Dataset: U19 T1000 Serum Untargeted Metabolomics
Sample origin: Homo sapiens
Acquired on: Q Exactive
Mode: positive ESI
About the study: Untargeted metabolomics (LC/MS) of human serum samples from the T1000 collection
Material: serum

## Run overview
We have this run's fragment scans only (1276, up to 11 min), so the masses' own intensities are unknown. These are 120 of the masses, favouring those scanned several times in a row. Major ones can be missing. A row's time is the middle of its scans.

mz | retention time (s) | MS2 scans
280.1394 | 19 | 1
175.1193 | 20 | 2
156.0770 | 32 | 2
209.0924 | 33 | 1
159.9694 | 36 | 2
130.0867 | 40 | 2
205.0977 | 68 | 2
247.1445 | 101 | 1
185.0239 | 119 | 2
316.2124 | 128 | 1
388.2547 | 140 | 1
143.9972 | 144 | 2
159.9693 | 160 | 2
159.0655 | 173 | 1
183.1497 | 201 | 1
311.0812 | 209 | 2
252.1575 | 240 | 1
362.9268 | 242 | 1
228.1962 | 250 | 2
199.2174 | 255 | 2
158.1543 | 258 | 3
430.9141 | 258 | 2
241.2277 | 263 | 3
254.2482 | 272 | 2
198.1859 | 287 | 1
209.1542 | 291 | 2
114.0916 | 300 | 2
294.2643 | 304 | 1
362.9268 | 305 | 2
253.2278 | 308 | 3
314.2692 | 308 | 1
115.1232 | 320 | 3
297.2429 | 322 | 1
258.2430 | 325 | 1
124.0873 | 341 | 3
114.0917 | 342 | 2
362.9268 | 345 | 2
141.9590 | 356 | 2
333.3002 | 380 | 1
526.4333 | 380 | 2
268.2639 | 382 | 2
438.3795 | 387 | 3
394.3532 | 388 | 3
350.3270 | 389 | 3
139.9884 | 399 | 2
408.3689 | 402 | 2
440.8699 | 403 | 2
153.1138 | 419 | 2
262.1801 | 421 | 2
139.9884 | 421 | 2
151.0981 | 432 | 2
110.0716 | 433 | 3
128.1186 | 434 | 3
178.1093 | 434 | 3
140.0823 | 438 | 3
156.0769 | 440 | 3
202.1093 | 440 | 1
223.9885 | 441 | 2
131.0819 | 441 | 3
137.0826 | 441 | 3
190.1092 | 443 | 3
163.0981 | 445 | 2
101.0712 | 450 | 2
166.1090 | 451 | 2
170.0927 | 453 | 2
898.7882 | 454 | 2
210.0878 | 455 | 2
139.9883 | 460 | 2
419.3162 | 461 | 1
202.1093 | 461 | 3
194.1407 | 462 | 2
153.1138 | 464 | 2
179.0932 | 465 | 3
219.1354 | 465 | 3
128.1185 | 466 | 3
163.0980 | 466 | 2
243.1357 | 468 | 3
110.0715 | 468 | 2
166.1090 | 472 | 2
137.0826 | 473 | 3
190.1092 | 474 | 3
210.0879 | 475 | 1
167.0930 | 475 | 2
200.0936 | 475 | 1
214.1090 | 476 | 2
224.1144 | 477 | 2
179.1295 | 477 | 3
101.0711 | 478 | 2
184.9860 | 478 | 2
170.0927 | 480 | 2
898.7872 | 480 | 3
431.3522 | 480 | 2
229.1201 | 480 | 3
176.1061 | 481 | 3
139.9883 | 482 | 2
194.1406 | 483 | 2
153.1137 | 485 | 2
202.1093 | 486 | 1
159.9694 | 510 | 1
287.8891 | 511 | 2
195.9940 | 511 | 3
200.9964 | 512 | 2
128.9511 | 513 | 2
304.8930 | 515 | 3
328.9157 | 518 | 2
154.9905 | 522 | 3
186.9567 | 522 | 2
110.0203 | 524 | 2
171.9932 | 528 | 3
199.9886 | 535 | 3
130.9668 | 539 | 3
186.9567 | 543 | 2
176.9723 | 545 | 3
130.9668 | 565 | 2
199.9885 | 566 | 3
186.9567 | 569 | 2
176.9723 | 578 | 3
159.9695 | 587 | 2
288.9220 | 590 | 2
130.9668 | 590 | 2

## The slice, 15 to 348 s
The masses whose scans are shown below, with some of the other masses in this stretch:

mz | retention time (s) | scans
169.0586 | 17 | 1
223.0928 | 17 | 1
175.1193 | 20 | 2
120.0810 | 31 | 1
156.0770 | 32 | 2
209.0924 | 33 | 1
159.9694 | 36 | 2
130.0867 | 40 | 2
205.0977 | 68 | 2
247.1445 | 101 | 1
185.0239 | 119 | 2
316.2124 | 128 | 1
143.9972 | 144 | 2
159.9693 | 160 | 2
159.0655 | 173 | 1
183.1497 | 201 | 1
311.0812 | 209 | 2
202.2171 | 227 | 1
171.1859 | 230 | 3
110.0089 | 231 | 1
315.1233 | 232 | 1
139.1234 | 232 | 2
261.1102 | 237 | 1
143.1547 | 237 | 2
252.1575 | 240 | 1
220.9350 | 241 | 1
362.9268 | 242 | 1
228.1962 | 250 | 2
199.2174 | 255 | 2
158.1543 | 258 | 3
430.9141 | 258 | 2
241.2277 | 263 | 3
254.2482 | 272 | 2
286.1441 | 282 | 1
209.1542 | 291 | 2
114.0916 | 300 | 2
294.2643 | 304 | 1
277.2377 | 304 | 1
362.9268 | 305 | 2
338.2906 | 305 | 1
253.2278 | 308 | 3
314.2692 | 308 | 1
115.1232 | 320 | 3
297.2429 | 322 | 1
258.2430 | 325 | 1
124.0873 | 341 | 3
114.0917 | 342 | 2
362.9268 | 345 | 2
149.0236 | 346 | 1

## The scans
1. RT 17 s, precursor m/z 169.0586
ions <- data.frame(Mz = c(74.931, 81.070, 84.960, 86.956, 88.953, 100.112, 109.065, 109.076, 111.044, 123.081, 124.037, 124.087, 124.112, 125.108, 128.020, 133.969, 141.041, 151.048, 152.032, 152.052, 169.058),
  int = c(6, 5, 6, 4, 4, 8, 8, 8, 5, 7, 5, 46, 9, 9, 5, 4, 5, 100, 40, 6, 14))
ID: C5H10N2NaO3+; most likely C5H10N2O3 as [M+Na]+. No structure assigned.
Peak formulas, by exact mass: 169.058 C5H10N2NaO3+ precursor; 152.032 C5H7NNaO3+ (NH3 lost); 151.048 C5H8N2NaO2+ (H2O lost); 124.037 C4H7NNaO2+ (CH3NO lost)
Possible structures for C5H10N2O3 [M+Na]+ (probability): 0.47 Glutamine, NC(=O)CCC(N)C(=O)O; 0.53 other

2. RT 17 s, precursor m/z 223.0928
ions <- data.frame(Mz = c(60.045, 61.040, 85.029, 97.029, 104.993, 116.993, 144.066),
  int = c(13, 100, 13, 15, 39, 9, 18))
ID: C7H15N2O6+; most likely C7H14N2O6 as [M+H]+. No structure assigned.
Peak formulas, by exact mass: 144.066 C6H10NO3+ (CH5NO3 lost); 116.993 C2HN2O4+; 97.029 C5H5O2+; 85.029 C4H5O2+; 60.045 C2H6NO+
Possible structures for C7H14N2O6 [M+H]+ (probability): 0.49 NC(=O)NC1OC(CO)C(O)C(O)C1O; 0.51 other

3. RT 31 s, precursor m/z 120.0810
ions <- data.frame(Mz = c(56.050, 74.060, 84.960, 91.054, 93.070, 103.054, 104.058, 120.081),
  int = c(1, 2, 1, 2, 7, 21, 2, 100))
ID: Ion formula C8H10N+; adduct and structure open.
Peak formulas, by exact mass: 120.081 C8H10N+ precursor; 103.054 C8H7+ (NH3 lost); 93.070 C7H9+ (HCN lost); 91.054 C7H7+ (CH3N lost); 56.050 C3H6N+ (C5H4 lost)

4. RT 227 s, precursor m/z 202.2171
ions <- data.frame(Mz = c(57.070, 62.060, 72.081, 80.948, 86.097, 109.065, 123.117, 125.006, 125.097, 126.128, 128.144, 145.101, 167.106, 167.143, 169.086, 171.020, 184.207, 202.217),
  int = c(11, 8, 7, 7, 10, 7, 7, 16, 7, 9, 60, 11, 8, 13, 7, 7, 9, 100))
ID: Ion formula C12H28NO+; adduct and structure open.
Peak formulas, by exact mass: 202.217 C12H28NO+ precursor; 184.207 C12H26N+ (H2O lost); 128.144 C8H18N+ (C4H10O lost); 86.097 C5H12N+; 72.081 C4H10N+; 62.060 C2H8NO+; 57.070 C4H9+

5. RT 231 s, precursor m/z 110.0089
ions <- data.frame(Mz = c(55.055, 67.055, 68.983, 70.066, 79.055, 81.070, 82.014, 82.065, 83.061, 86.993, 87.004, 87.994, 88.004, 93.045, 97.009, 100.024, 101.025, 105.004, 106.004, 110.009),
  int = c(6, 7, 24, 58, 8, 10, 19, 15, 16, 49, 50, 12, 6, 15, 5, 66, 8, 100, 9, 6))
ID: Reads as magnesium adduct ion (MgC3H4NO2+).

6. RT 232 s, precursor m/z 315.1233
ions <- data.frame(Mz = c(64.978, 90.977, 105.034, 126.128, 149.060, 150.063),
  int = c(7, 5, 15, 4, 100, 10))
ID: Tentatively Diethylene glycol dibenzoate, O=C(OCCOCCOC(=O)c1ccccc1)c1ccccc1 (C18H18O5, [M+H]+). This scan alone may not settle the call.
Peak formulas, by exact mass: 149.060 C9H9O2+; 105.034 C7H5O+
Possible structures for C18H18O5 [M+H]+ (probability): 0.58 Diethylene glycol dibenzoate, O=C(OCCOCCOC(=O)c1ccccc1)c1ccccc1; 0.42 other

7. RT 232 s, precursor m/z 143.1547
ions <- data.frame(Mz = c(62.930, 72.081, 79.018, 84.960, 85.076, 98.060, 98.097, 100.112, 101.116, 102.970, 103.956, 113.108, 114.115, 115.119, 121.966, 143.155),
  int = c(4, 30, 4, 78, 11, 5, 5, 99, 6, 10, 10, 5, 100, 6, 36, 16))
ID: C8H19N2+; most likely C8H18N2 as [M+H]+. No structure assigned.
Peak formulas, by exact mass: 143.155 C8H19N2+ precursor; 113.108 C6H13N2+ (C2H6 lost); 100.112 C6H14N+ (C2H5N lost); 98.097 C6H12N+ (C2H7N lost); 85.076 C4H9N2+ (C4H10 lost); 72.081 C4H10N+ (C4H9N lost)

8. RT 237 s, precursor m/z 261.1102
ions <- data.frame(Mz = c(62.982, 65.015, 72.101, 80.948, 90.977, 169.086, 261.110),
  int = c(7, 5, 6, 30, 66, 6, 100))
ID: Ion formula C13H18NaO4+; adduct and structure open. This ion alone may not settle the call.

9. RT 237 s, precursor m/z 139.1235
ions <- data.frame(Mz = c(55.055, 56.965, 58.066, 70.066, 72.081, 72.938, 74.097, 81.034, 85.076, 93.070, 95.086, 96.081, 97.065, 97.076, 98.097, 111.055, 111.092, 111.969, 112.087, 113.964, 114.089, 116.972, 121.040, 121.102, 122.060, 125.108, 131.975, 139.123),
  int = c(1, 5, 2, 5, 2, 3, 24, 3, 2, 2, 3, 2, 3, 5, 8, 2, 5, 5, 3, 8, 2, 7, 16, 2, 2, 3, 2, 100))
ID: Tentative composition C8H15N2+. This spectrum alone may not be enough to confirm it.

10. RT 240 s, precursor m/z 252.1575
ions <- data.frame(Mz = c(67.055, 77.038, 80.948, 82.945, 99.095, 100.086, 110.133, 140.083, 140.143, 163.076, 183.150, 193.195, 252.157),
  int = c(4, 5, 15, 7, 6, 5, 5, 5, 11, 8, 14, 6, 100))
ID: Ion formula C12H23NNaO3+; adduct and structure open. This ion alone may not settle the call.

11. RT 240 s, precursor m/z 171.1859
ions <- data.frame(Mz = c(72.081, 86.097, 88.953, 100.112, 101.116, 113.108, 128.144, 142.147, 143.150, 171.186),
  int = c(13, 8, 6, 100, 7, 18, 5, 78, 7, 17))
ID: C10H23N2+; most likely C10H22N2 as [M+H]+. No structure assigned.
Peak formulas, by exact mass: 171.186 C10H23N2+ precursor; 128.144 C8H18N+ (C2H5N lost); 113.108 C6H13N2+ (C4H10 lost); 100.112 C6H14N+ (C4H9N lost); 86.097 C5H12N+ (C5H11N lost); 72.081 C4H10N+ (C6H13N lost)
Possible structures for C10H22N2 [M+H]+ (probability): 0.17 N,N,N',N'-tetraethylethene-1,2-diamine, CCN(C=CN(CC)CC)CC; 0.83 other

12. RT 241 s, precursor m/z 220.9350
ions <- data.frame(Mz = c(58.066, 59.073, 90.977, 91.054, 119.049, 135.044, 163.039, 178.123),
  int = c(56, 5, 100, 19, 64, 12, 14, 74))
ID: Reads as inorganic or metal-containing ion. This scan alone may not settle the call.

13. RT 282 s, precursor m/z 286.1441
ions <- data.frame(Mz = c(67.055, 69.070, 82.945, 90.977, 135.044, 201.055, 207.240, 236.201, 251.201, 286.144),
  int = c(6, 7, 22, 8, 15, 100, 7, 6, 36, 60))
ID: Ion formula C17H20NO3+; adduct and structure open.
Peak formulas, by exact mass: 286.144 C17H20NO3+ precursor; 201.055 C12H9O3+ (C5H11N lost); 135.044 C8H7O2+; 69.070 C5H9+; 67.055 C5H7+

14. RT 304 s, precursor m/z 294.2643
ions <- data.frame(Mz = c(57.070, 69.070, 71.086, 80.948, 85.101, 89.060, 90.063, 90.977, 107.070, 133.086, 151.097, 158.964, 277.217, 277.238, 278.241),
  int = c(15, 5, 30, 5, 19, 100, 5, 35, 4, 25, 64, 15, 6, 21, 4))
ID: C15H36NO4+; most likely C15H32O4 as [M+NH4]+. No structure assigned. Class: Organooxygen compounds.
Peak formulas, by exact mass: 277.238 C15H33O4+ (NH3 lost); 151.097 C6H15O4+; 107.070 C4H11O3+; 85.101 C6H13+; 71.086 C5H11+; 69.070 C5H9+; 57.070 C4H9+
Possible structures for C15H32O4 [M+NH4]+ (probability): 0.49 2-[2-(2-nonoxyethoxy)ethoxy]ethanol, CCCCCCCCCOCCOCCOCCO; 0.04 2-[2-[2-(7-methyloctoxy)ethoxy]ethoxy]ethanol, CC(C)CCCCCCOCCOCCOCCO; 0.04 2-[2-[2-(6-methyloctoxy)ethoxy]ethoxy]ethanol, CCC(C)CCCCCOCCOCCOCCO; 0.43 other

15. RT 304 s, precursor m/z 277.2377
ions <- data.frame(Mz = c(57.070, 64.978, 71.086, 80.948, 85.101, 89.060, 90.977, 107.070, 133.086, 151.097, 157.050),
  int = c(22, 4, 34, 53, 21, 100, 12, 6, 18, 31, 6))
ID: Appears at about the same time as scan 14, and together they fit one molecule, C15H32O4, as [M+NH4]+ there and [M+H]+ here. Tentatively 2-[2-(2-nonoxyethoxy)ethoxy]ethanol, CCCCCCCCCOCCOCCOCCO (C15H32O4, [M+H]+).
Peak formulas, by exact mass: 151.097 C6H15O4+; 107.070 C4H11O3+; 85.101 C6H13+; 71.086 C5H11+; 57.070 C4H9+
Possible structures for C15H32O4 [M+H]+ (probability): 0.69 2-[2-(2-nonoxyethoxy)ethoxy]ethanol, CCCCCCCCCOCCOCCOCCO; 0.31 other

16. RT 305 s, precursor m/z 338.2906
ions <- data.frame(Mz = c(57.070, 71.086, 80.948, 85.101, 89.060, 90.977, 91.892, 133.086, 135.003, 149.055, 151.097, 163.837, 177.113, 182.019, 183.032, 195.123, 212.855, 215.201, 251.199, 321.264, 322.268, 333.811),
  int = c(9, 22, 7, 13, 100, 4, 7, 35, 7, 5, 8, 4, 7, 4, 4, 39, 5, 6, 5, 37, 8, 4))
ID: C17H40NO5+; most likely C17H36O5 as [M+NH4]+. No structure assigned.
Peak formulas, by exact mass: 321.264 C17H37O5+ (NH3 lost); 195.123 C8H19O5+; 151.097 C6H15O4+; 85.101 C6H13+; 71.086 C5H11+; 57.070 C4H9+
Possible structures for C17H36O5 [M+NH4]+ (probability): 0.29 2-[2-[2-(2-nonoxyethoxy)ethoxy]ethoxy]ethanol, CCCCCCCCCOCCOCCOCCOCCO; 0.18 2-[2-[2-[2-(7-methyloctoxy)ethoxy]ethoxy]ethoxy]ethanol, CC(C)CCCCCCOCCOCCOCCOCCO; 0.09 2-[2-[2-[2-(6-methyloctoxy)ethoxy]ethoxy]ethoxy]ethanol, CCC(C)CCCCCOCCOCCOCCOCCO; 0.44 other

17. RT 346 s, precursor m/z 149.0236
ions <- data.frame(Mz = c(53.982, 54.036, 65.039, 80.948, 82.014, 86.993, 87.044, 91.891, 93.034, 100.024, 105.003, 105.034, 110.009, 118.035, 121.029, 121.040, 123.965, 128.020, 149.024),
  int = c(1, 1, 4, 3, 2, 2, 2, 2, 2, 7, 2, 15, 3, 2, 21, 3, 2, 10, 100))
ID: Ion formula C8H5O3+; adduct and structure open.
Peak formulas, by exact mass: 149.024 C8H5O3+ precursor; 121.029 C7H5O2+ (CO lost); 105.034 C7H5O+ (CO2 lost); 93.034 C6H5O+ (C2O2 lost); 65.039 C5H5+ (C3O3 lost)

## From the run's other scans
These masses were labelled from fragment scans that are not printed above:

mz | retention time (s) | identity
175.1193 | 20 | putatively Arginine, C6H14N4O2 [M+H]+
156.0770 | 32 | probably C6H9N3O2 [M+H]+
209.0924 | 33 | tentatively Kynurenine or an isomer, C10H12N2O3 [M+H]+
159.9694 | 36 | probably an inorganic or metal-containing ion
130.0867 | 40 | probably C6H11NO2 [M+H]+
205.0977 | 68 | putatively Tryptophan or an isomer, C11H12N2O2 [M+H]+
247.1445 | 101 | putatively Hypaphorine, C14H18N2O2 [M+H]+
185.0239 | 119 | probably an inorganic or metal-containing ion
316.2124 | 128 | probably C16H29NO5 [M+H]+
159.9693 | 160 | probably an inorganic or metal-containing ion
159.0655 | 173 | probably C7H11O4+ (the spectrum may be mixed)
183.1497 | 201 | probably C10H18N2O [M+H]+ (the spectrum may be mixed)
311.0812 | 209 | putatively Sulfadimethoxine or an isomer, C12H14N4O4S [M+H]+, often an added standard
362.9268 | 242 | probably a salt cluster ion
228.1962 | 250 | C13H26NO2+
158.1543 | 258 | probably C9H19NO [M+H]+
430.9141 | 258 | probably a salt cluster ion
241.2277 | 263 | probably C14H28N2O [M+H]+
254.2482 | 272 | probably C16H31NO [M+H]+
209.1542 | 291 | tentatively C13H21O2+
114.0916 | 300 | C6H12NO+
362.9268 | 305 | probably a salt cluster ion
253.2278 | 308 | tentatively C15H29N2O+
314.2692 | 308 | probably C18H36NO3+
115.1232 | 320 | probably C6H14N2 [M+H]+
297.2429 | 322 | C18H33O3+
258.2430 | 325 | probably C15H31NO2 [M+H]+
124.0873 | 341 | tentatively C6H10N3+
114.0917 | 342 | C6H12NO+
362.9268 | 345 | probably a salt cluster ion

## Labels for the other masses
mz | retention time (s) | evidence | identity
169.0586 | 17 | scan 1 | probably C5H10N2O3 [M+Na]+
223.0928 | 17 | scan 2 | probably C7H14N2O6 [M+H]+
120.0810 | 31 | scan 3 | C8H10N+
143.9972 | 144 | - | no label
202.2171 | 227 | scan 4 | C12H28NO+
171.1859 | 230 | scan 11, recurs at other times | probably C10H22N2 [M+H]+ (perhaps background, or a peak's tail)
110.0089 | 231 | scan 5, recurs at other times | probably a magnesium adduct ion (perhaps background, or a peak's tail)
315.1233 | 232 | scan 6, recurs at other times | tentatively Diethylene glycol dibenzoate, C18H18O5 [M+H]+, usually a lab contaminant (perhaps background, or a peak's tail)
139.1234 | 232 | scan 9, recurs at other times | tentatively C8H15N2+ (perhaps background, or a peak's tail)
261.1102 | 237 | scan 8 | probably C13H18NaO4+
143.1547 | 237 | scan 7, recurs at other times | probably C8H18N2 [M+H]+ (perhaps background, or a peak's tail)
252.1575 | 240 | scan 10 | probably C12H23NNaO3+
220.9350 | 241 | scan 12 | probably an inorganic or metal-containing ion
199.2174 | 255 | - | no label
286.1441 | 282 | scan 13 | C17H20NO3+
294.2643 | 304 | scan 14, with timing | probably [M+NH4]+ of the molecule that gives 277.2377 (tentatively 2-[2-(2-nonoxyethoxy)ethoxy]ethanol), usually a lab contaminant
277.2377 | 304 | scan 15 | tentatively 2-[2-(2-nonoxyethoxy)ethoxy]ethanol, C15H32O4 [M+H]+, usually a lab contaminant
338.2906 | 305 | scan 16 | probably C17H36O5 [M+NH4]+
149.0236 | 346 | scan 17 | C8H5O3+

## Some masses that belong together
- At 304 s, 2 masses probably come from one molecule, tentatively 2-[2-(2-nonoxyethoxy)ethoxy]ethanol (C15H32O4), usually a lab contaminant: 277.2377 [M+H]+ and 294.2643 [M+NH4]+.